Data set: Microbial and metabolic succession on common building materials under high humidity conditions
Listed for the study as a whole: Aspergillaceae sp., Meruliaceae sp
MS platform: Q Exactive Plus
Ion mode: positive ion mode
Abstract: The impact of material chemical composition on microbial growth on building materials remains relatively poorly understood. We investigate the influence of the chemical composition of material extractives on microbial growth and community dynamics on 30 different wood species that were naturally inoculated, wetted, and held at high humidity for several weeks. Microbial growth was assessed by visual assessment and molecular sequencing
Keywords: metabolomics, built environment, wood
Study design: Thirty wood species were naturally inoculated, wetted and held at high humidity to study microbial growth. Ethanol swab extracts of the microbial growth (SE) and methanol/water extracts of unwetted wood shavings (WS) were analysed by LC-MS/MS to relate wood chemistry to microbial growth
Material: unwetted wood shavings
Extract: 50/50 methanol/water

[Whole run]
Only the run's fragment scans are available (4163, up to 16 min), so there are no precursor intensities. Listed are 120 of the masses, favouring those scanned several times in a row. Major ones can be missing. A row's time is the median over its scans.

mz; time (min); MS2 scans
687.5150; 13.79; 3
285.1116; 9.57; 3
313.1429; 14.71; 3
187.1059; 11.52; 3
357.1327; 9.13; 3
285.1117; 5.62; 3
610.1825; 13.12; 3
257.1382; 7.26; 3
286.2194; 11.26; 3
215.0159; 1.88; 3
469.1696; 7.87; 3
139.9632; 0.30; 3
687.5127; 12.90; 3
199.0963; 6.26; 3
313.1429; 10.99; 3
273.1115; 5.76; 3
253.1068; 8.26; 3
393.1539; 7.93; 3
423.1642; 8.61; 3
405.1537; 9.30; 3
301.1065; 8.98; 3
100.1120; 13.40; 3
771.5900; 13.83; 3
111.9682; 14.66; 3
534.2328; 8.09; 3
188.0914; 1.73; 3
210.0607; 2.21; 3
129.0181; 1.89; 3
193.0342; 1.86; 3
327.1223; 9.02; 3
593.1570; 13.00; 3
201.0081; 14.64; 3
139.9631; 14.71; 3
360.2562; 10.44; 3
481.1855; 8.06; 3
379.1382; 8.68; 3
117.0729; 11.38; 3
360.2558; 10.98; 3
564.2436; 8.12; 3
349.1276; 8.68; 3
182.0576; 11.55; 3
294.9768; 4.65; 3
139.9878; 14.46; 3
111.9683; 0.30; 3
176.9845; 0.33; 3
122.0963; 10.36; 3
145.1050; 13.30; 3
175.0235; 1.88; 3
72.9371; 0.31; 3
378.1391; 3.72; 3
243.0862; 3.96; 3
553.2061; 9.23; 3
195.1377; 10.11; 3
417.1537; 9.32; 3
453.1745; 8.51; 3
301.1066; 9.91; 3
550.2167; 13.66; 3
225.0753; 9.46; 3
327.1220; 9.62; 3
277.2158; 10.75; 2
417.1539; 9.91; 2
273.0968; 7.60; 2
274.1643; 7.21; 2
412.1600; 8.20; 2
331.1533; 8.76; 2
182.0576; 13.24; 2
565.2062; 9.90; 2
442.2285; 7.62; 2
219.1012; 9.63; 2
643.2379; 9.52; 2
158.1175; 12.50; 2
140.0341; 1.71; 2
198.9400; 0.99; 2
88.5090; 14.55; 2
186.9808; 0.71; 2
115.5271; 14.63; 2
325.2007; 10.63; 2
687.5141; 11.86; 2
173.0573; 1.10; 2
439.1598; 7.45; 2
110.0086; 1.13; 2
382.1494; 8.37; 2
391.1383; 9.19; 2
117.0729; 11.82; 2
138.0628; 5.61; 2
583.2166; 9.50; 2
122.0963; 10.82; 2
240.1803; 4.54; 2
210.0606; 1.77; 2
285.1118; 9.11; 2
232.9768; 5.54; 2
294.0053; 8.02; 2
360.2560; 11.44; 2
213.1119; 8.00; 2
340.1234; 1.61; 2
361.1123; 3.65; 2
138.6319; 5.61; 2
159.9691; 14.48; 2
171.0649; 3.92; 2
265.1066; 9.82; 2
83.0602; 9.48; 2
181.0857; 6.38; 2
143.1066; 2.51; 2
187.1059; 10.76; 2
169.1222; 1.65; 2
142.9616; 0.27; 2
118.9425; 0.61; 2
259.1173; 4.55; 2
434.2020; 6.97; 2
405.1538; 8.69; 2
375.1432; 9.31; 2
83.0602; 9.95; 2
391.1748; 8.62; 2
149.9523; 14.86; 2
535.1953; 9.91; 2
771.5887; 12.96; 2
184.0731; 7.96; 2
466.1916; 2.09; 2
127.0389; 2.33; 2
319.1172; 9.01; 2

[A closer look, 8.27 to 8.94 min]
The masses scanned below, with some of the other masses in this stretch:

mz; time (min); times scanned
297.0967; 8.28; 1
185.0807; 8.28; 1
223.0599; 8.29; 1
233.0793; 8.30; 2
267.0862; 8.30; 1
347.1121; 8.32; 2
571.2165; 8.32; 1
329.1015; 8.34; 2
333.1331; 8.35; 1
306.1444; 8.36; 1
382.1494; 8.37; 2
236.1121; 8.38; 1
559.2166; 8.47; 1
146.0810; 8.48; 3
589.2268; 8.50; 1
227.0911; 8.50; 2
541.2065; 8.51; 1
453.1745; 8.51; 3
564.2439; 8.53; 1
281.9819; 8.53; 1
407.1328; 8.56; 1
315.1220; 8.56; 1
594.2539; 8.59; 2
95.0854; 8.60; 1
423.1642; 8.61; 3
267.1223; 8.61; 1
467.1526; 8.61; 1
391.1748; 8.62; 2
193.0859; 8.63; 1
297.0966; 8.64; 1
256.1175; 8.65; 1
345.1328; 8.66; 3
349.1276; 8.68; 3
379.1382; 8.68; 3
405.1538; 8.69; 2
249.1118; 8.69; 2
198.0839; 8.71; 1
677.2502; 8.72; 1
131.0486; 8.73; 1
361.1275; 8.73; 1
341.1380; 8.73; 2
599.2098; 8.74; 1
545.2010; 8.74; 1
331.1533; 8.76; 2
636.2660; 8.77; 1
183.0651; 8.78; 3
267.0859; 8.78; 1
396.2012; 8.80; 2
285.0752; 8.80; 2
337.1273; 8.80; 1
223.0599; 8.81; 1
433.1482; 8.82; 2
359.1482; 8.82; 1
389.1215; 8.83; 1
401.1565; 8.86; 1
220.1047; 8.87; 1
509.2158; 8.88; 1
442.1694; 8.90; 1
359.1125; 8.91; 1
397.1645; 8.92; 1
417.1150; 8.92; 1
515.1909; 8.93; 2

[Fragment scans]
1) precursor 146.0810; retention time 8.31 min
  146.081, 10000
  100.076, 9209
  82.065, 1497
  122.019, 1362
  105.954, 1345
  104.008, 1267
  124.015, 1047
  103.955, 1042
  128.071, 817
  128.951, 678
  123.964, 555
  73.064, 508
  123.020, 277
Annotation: Likely formula C6H11NO3 ([M+H]+, ion C6H12NO3+). Class: Carboxylic acids and derivatives.
Peak assignments:
  146.081: precursor
  128.071: C6H10NO2+ (H2O lost)
  100.076: C5H10NO+ (CH2O2 lost)
  82.065: C5H8N+ (CH2O2 + H2O lost)
  73.064: C4H9O+ (C2H3NO2 lost)
Structure candidates for C6H11NO3 [M+H]+, most likely first:
  CN1CC(O)CC1C(=O)O 0.06
  O=C(O)C1CCC(O)CN1 0.06
  O=C(O)C1CC(O)CCN1 0.03
  something else 0.85

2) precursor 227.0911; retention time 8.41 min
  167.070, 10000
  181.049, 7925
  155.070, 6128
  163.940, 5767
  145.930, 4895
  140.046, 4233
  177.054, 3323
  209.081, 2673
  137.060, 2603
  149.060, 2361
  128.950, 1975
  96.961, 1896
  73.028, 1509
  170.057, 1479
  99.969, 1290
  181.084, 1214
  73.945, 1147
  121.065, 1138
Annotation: Likely formula C11H14O5 ([M+H]+, ion C11H15O5+).
Peak assignments:
  209.081: C11H13O4+ (H2O lost)
  181.049: C9H9O4+ (C2H6O lost)
  177.054: C10H9O3+
  170.057: C8H10O4+•
  167.070: C9H11O3+ (C2H4O2 lost)
  155.070: C8H11O3+ (C3H4O2 lost)
  149.060: C9H9O2+ (C2H6O3 lost)
  140.046: C7H8O3+•
  137.060: C8H9O2+ (C3H6O3 lost)
  121.065: C8H9O+
  73.028: C3H5O2+

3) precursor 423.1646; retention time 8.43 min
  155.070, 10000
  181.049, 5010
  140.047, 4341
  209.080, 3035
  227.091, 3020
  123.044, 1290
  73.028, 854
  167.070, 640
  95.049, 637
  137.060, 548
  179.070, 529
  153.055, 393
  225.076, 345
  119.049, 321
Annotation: Likely formula C21H26O9 ([M+H]+, ion C21H27O9+).
Peak assignments:
  227.091: C11H15O5+
  209.080: C11H13O4+
  181.049: C9H9O4+
  179.070: C10H11O3+
  167.070: C9H11O3+
  155.070: C8H11O3+
  140.047: C7H8O3+•
  137.060: C8H9O2+
  123.044: C7H7O2+
  95.049: C6H7O+
  73.028: C3H5O2+
Structure candidates for C21H26O9 [M+H]+, most likely first:
  COc1cc(C(O)C(CO)Oc2c(OC)cc(C(=O)CCO)cc2OC)ccc1O 0.34
  something else 0.66

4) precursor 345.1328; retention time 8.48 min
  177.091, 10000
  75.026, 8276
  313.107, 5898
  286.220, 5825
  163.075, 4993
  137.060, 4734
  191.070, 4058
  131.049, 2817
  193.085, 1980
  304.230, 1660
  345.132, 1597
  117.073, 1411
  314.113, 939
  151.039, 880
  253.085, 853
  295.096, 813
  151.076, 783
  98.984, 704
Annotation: Tentative composition C19H21O6+. This ion alone may not settle the call.
Peak assignments:
  345.132: precursor
  313.107: C18H17O5+ (CH4O lost)
  295.096: C18H15O4+
  253.085: C16H13O3+ (C3H8O3 lost)
  193.085: C11H13O3+
  191.070: C11H11O3+
  177.091: C11H13O2+
  163.075: C10H11O2+
  151.039: C8H7O3+
  137.060: C8H9O2+
  131.049: C9H7O+

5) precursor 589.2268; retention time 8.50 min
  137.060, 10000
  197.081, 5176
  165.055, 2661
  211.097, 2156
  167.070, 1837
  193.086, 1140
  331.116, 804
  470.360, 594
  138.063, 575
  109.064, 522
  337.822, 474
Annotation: Tentative composition C30H37O12+.
Peak assignments:
  331.116: C18H19O6+
  211.097: C11H15O4+
  197.081: C10H13O4+
  193.086: C11H13O3+
  167.070: C9H11O3+
  165.055: C9H9O3+
  137.060: C8H9O2+
  109.064: C7H9O+

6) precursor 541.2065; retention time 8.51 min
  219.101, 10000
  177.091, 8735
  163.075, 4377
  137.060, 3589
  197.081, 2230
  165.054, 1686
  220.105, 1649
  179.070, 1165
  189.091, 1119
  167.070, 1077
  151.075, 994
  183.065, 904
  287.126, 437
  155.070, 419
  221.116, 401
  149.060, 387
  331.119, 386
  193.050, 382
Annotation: Tentative composition C29H33O10+.
Peak assignments:
  287.126: C17H19O4+
  221.116: C13H17O3+
  219.101: C13H15O3+
  197.081: C10H13O4+
  189.091: C12H13O2+
  183.065: C9H11O4+
  179.070: C10H11O3+
  177.091: C11H13O2+
  167.070: C9H11O3+
  165.054: C9H9O3+
  163.075: C10H11O2+
  155.070: C8H11O3+
  151.075: C9H11O2+
  137.060: C8H9O2+

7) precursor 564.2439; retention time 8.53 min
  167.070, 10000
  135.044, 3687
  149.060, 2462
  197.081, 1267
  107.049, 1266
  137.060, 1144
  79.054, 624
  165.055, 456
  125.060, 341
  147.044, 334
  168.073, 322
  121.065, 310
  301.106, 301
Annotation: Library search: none. Tentative formulas, best first: C28H38NO11+ 0.85. If right, neutral C28H34O11, [M+NH4]+. Assuming C28H38NO11+: peaks explained: 197.081 C10H13O4+, 167.070 C9H11O3+, 165.055 C9H9O3+, 149.060 C9H9O2+, 137.060 C8H9O2+, 135.044 C8H7O2+, 107.049 C7H7O+, 79.054 C6H7+.

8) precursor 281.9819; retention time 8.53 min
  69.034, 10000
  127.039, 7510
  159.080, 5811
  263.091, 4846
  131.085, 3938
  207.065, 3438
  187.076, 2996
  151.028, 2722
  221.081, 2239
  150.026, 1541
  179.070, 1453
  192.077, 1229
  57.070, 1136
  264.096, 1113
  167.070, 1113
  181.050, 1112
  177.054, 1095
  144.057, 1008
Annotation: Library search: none. No formula scored well. By mass alone: 69.034 C4H5O+, 57.070 C4H9+.

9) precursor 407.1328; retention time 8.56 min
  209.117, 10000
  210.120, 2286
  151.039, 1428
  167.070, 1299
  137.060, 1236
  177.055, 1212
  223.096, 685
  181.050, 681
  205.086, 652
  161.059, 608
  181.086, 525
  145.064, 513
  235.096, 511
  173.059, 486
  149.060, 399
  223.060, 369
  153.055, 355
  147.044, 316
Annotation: Tentative composition C20H23O9+.
Peak assignments:
  235.096: C13H15O4+
  223.096: C12H15O4+
  209.117: C12H17O3+
  205.086: C12H13O3+
  181.086: C10H13O3+
  181.050: C9H9O4+
  177.055: C10H9O3+
  173.059: C11H9O2+
  167.070: C9H11O3+
  161.059: C10H9O2+
  151.039: C8H7O3+
  145.064: C10H9O+
  137.060: C8H9O2+

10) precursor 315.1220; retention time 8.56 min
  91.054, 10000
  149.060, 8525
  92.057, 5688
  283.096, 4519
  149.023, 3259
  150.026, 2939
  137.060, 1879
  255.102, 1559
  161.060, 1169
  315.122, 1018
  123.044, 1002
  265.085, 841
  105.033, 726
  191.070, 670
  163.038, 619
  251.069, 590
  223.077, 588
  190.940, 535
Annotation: Likely formula C18H18O5 ([M+H]+, ion C18H19O5+).
Peak assignments:
  315.122: precursor
  283.096: C17H15O4+ (CH4O lost)
  265.085: C17H13O3+
  255.102: C16H15O3+ (C2H4O2 lost)
  251.069: C16H11O3+
  191.070: C11H11O3+
  163.038: C9H7O3+
  161.060: C10H9O2+
  149.060: C9H9O2+
  149.023: C8H5O3+
  137.060: C8H9O2+
  123.044: C7H7O2+
  105.033: C7H5O+
  91.054: C7H7+

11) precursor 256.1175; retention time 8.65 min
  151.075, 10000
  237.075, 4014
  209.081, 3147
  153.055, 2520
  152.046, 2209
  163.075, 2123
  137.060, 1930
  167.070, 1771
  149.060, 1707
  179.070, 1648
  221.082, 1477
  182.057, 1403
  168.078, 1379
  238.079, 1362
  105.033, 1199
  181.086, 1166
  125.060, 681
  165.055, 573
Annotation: Likely formula C12H14O5 ([M+NH4]+, ion C12H18NO5+).
Peak assignments:
  209.081: C11H13O4+ (CH5NO lost)
  182.057: C9H10O4+•
  181.086: C10H13O3+ (C2H5NO2 lost)
  179.070: C10H11O3+ (C2H7NO2 lost)
  168.078: C9H12O3+•
  167.070: C9H11O3+ (C3H7NO2 lost)
  165.055: C9H9O3+ (C3H9NO2 lost)
  163.075: C10H11O2+ (C2H7NO3 lost)
  153.055: C8H9O3+
  152.046: C8H8O3+•
  151.075: C9H11O2+
  149.060: C9H9O2+
  137.060: C8H9O2+
  125.060: C7H9O2+
  105.033: C7H5O+

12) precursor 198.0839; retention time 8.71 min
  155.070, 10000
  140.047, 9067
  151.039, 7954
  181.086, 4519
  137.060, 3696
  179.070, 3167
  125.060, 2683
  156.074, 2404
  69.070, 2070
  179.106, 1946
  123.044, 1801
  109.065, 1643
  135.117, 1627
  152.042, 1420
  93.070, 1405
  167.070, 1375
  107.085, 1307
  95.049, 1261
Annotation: Likely formula C10H12O4 ([M+H]+, ion C10H13O4+). What was isolated is the M+1 isotope of that ion.

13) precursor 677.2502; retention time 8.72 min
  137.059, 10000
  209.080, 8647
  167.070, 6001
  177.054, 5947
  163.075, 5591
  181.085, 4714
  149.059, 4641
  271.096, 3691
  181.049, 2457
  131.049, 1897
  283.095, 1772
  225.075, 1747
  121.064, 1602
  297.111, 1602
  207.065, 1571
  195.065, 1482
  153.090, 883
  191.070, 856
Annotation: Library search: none. No formula scored well.

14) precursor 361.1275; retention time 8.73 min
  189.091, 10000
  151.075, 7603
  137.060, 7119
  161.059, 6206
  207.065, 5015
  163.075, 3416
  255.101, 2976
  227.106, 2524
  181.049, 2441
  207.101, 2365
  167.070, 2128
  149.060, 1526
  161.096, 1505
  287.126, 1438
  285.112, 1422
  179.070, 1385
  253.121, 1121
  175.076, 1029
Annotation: Ion formula C19H21O7+; adduct and structure open.
Peak assignments:
  285.112: C17H17O4+ (C2H4O3 lost)
  255.101: C16H15O3+
  253.121: C17H17O2+
  227.106: C15H15O2+
  207.101: C12H15O3+
  207.065: C11H11O4+
  189.091: C12H13O2+
  181.049: C9H9O4+
  179.070: C10H11O3+
  175.076: C11H11O2+
  167.070: C9H11O3+
  163.075: C10H11O2+
  161.096: C11H13O+
  161.059: C10H9O2+
  151.075: C9H11O2+
  149.060: C9H9O2+
  137.060: C8H9O2+

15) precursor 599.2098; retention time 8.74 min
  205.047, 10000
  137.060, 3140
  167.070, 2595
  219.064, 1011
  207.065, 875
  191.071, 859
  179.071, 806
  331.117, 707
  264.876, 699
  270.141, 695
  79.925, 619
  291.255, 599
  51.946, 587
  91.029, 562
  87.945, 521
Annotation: Likely formula C29H36O12 ([M+Na]+, ion C29H36NaO12+). This ion alone may not settle the call.
Peak assignments:
  331.117: C18H19O6+
  219.064: C12H11O4+
  207.065: C11H11O4+
  205.047: C9H10NaO4+
  191.071: C11H11O3+
  179.071: C10H11O3+
  167.070: C9H11O3+
  137.060: C8H9O2+

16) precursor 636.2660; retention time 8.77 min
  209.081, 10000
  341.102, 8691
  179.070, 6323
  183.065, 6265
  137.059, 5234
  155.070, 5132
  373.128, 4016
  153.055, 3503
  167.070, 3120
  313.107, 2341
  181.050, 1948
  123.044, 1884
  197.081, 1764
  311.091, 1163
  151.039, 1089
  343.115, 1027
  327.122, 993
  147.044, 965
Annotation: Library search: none. Tentative formulas, best first: C31H42NO13+ 0.28. By mass alone: 155.070 C8H11O3+, 153.055 C8H9O3+, 123.044 C7H7O2+.

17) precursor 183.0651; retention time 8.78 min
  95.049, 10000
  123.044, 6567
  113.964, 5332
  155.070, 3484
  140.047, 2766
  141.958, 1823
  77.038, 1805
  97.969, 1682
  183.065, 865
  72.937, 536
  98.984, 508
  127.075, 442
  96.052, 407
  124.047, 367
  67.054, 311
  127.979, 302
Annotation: Ion formula C9H11O4+; adduct and structure open. Possibly formed in the source.
Peak assignments:
  183.065: precursor
  155.070: C8H11O3+ (CO lost)
  140.047: C7H8O3+•
  127.075: C7H11O2+ (C2O2 lost)
  123.044: C7H7O2+ (C2H4O2 lost)
  95.049: C6H7O+ (C3H4O3 lost)
  77.038: C6H5+

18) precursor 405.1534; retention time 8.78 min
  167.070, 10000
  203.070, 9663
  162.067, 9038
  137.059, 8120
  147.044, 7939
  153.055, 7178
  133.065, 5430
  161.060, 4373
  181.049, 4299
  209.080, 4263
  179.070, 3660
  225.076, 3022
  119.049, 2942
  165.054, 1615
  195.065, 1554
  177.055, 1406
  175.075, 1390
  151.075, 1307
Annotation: Ion formula C21H25O8+; adduct and structure open.
Peak assignments:
  225.076: C11H13O5+
  209.080: C11H13O4+
  203.070: C12H11O3+
  195.065: C10H11O4+
  181.049: C9H9O4+
  179.070: C10H11O3+
  177.055: C10H9O3+
  175.075: C11H11O2+
  167.070: C9H11O3+
  165.054: C9H9O3+
  162.067: C10H10O2+•
  161.060: C10H9O2+
  153.055: C8H9O3+
  151.075: C9H11O2+
  147.044: C9H7O2+
  137.059: C8H9O2+
  133.065: C9H9O+
  119.049: C8H7O+

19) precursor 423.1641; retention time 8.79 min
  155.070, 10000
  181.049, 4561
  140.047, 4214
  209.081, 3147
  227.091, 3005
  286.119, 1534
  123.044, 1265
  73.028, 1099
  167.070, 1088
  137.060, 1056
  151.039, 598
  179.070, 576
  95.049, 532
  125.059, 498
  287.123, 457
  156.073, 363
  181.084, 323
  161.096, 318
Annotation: Likely formula C21H26O9 ([M+H]+, ion C21H27O9+).
Peak assignments:
  286.119: C17H18O4+•
  227.091: C11H15O5+
  209.081: C11H13O4+
  181.049: C9H9O4+
  179.070: C10H11O3+
  167.070: C9H11O3+
  155.070: C8H11O3+
  151.039: C8H7O3+
  140.047: C7H8O3+•
  137.060: C8H9O2+
  125.059: C7H9O2+
  123.044: C7H7O2+
  95.049: C6H7O+
  73.028: C3H5O2+
Structure candidates for C21H26O9 [M+H]+, most likely first:
  COc1cc(C(O)C(CO)Oc2c(OC)cc(C(=O)CCO)cc2OC)ccc1O 0.34
  something else 0.66

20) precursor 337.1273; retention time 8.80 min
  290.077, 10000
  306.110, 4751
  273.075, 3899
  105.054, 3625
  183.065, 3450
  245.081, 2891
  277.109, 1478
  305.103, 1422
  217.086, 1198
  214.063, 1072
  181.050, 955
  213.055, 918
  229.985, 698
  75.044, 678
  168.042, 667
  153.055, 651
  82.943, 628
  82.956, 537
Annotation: Tentative composition C17H21O7+.
Peak assignments:
  306.110: C16H18O6+•
  305.103: C16H17O6+ (CH4O lost)
  290.077: C15H14O6+•
  273.075: C15H13O5+
  245.081: C14H13O4+ (C3H8O3 lost)
  217.086: C13H13O3+
  183.065: C9H11O4+
  181.050: C9H9O4+
  153.055: C8H9O3+
  105.054: C4H9O3+
  75.044: C3H7O2+

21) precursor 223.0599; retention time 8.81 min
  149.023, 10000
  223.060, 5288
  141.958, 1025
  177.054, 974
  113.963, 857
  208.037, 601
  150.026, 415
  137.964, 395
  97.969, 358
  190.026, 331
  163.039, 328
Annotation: Likely formula C11H10O5 ([M+H]+, ion C11H11O5+).
Peak assignments:
  223.060: precursor
  177.054: C10H9O3+ (CH2O2 lost)
  149.023: C8H5O3+ (C3H6O2 lost)
Structure candidates for C11H10O5 [M+H]+, most likely first:
  ethyl 2-(1,3-benzodioxol-5-yl)-2-oxoacetate, CCOC(=O)C(=O)c1ccc2c(c1)OCO2 0.05
  2-(2-oxopropoxycarbonyl)benzoic acid, CC(=O)COC(=O)c1ccccc1C(=O)O 0.04
  2-(oxiran-2-ylmethoxycarbonyl)benzoic acid, O=C(O)c1ccccc1C(=O)OCC1CO1 0.03
  something else 0.88

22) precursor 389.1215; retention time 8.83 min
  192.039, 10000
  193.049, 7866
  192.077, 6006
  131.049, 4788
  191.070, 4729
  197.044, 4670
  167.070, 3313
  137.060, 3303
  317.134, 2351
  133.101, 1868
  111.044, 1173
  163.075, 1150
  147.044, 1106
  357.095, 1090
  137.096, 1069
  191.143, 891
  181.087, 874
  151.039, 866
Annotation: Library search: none. No formula scored well. Losses from the precursor: CH4O to 357.095. By mass alone: 137.096 C9H13O+, 133.101 C10H13+, 111.044 C6H7O2+.

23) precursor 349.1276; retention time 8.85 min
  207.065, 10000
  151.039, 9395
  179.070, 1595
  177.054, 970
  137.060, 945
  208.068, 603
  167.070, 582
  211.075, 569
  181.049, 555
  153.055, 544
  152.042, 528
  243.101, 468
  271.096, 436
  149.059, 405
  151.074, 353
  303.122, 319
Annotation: Ion formula C18H21O7+; adduct and structure open.
Peak assignments:
  271.096: C16H15O4+ (C2H6O3 lost)
  243.101: C15H15O3+
  211.075: C14H11O2+
  207.065: C11H11O4+
  181.049: C9H9O4+
  179.070: C10H11O3+
  177.054: C10H9O3+
  167.070: C9H11O3+
  153.055: C8H9O3+
  151.039: C8H7O3+
  149.059: C9H9O2+
  137.060: C8H9O2+

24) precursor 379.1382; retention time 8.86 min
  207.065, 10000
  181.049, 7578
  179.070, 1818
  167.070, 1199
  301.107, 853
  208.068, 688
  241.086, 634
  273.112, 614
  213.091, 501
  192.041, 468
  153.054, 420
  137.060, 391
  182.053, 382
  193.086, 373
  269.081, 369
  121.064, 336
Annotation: Ion formula C19H23O8+; adduct and structure open.
Peak assignments:
  301.107: C17H17O5+ (C2H6O3 lost)
  273.112: C16H17O4+
  241.086: C15H13O3+
  213.091: C14H13O2+
  207.065: C11H11O4+
  181.049: C9H9O4+
  179.070: C10H11O3+
  167.070: C9H11O3+
  153.054: C8H9O3+

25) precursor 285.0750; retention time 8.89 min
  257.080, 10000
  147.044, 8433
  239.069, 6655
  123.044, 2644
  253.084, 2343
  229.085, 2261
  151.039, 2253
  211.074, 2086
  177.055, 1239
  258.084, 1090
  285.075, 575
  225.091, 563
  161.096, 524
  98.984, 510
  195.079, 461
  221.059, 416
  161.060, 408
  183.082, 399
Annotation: Ion formula C16H13O5+; adduct and structure open. Possibly formed in the source.
Peak assignments:
  285.075: precursor
  257.080: C15H13O4+ (CO lost)
  239.069: C15H11O3+ (CH2O2 lost)
  229.085: C14H13O3+ (C2O2 lost)
  221.059: C15H9O2+ (CH2O2 + H2O lost)
  177.055: C10H9O3+
  161.060: C10H9O2+
  151.039: C8H7O3+
  147.044: C9H7O2+
  123.044: C7H7O2+

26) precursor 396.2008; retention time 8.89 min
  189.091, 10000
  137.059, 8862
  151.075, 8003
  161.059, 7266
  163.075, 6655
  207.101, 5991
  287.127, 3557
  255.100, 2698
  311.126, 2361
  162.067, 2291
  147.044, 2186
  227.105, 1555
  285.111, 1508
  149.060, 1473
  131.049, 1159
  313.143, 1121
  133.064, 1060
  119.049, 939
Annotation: Likely 4,7,9,9'-Tetrahydroxy-3,3'-dimethoxy-8-O-4'-neolignan, COc1cc(C(O)C(CO)Oc2ccc(CCCO)cc2OC)ccc1O (C20H26O7, [M+NH4]+).
Peak assignments:
  313.143: C19H21O4+
  287.127: C17H19O4+
  285.111: C17H17O4+
  207.101: C12H15O3+
  189.091: C12H13O2+
  163.075: C10H11O2+
  162.067: C10H10O2+•
  161.059: C10H9O2+
  151.075: C9H11O2+
  149.060: C9H9O2+
  147.044: C9H7O2+
  137.059: C8H9O2+
  133.064: C9H9O+
  131.049: C9H7O+
  119.049: C8H7O+
Structure candidates for C20H26O7 [M+NH4]+, most likely first:
  4,7,9,9'-Tetrahydroxy-3,3'-dimethoxy-8-O-4'-neolignan, COc1cc(C(O)C(CO)Oc2ccc(CCCO)cc2OC)ccc1O 0.72
  something else 0.28

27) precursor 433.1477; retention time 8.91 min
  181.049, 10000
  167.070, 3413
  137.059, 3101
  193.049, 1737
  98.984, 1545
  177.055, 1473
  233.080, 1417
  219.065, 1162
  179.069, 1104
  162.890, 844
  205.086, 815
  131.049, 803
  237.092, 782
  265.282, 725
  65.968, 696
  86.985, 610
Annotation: Likely formula C22H24O9 ([M+H]+, ion C22H25O9+). A better scan would help confirm this.
Peak assignments:
  233.080: C13H13O4+
  219.065: C12H11O4+
  205.086: C12H13O3+
  193.049: C10H9O4+
  181.049: C9H9O4+
  177.055: C10H9O3+
  167.070: C9H11O3+
  137.059: C8H9O2+
  131.049: C9H7O+
Structure candidates for C22H24O9 [M+H]+, most likely first:
  COc1cc(CC2C(=O)OCC2C(=O)c2cc(OC)c(O)c(OC)c2)cc(OC)c1O (in silico) 0.08
  COc1cc(C2OC(=O)C3C(c4cc(OC)c(O)c(OC)c4)OCC23)cc(OC)c1O (in silico) 0.04
  C=C(C(=O)c1cc(OC)c(O)c(OC)c1)C(CO)C(=O)c1cc(OC)c(O)c(OC)c1 0.03
  something else 0.85

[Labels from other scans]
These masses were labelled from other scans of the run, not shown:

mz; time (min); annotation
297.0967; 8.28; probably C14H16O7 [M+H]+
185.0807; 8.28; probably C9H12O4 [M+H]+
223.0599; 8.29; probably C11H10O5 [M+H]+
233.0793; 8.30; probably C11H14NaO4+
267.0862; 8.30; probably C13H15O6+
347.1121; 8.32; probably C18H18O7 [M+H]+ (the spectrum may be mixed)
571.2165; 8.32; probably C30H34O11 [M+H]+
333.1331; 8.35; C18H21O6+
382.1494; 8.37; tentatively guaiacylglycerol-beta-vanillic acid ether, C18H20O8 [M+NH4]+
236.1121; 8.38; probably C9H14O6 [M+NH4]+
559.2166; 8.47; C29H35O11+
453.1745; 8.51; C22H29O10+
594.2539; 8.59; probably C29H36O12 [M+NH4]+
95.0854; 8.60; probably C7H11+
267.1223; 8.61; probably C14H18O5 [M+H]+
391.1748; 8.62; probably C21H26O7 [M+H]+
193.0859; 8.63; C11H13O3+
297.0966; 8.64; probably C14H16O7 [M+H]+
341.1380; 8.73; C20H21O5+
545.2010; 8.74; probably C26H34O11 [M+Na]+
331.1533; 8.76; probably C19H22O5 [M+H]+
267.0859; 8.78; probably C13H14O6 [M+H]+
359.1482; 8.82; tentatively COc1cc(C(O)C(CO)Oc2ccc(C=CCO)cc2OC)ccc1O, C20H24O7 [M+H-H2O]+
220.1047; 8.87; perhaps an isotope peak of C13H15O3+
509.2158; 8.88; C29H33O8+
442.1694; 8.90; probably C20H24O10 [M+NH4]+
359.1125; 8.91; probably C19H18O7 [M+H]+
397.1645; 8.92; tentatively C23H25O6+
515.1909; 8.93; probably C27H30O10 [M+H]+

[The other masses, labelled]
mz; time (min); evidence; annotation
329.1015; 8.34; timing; probably [M+H-2H2O]+ of the molecule that gives 382.1494 (tentatively guaiacylglycerol-beta-vanillic acid ether)
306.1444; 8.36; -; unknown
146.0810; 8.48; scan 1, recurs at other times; probably C6H11NO3 [M+H]+ (perhaps background, or a peak's tail)
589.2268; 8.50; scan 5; tentatively C30H37O12+
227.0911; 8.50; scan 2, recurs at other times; probably C11H14O5 [M+H]+ (perhaps background, or a peak's tail)
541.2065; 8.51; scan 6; tentatively C29H33O10+
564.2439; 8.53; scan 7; unknown
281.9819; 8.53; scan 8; unknown
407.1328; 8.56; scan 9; tentatively C20H23O9+
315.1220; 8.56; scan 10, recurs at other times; probably C18H18O5 [M+H]+ (perhaps background, or a peak's tail)
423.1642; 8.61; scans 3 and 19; probably C21H26O9 [M+H]+
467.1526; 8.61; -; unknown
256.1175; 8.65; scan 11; probably C12H14O5 [M+NH4]+
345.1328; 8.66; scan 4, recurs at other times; tentatively C19H21O6+ (perhaps background, or a peak's tail)
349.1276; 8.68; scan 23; C18H21O7+
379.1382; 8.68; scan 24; C19H23O8+
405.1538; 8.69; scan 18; C21H25O8+
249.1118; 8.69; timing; probably [M+H-H2O]+ of the molecule that gives 267.1223 (C14H18O5)
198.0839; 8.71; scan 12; perhaps an isotope peak of C10H13O4+
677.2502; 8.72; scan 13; unknown
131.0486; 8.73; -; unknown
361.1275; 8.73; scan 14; C19H21O7+
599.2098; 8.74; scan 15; probably C29H36O12 [M+Na]+
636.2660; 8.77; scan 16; unknown
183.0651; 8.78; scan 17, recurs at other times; C9H11O4+ (perhaps background, or a peak's tail)
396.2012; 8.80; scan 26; likely 4,7,9,9'-Tetrahydroxy-3,3'-dimethoxy-8-O-4'-neolignan, C20H26O7 [M+NH4]+
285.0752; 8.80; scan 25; C16H13O5+
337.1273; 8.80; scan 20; tentatively C17H21O7+
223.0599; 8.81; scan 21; probably C11H10O5 [M+H]+
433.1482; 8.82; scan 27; probably C22H24O9 [M+H]+
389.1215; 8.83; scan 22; unknown
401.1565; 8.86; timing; probably [M+Na]+ of the molecule that gives 396.2012 (C20H26O7)
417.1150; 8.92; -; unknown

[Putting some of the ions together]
- At 8.37 min, 2 masses probably come from one molecule, tentatively guaiacylglycerol-beta-vanillic acid ether (C18H20O8): 382.1494 [M+NH4]+ and 329.1015 [M+H-2H2O]+.
- At 8.61 min, 2 masses probably come from one molecule, C14H18O5: 267.1223 [M+H]+ and 249.1118 [M+H-H2O]+.
- At 8.80 min, 2 masses probably come from one molecule, likely 4,7,9,9'-Tetrahydroxy-3,3'-dimethoxy-8-O-4'-neolignan (C20H26O7): 396.2012 [M+NH4]+ and 401.1565 [M+Na]+.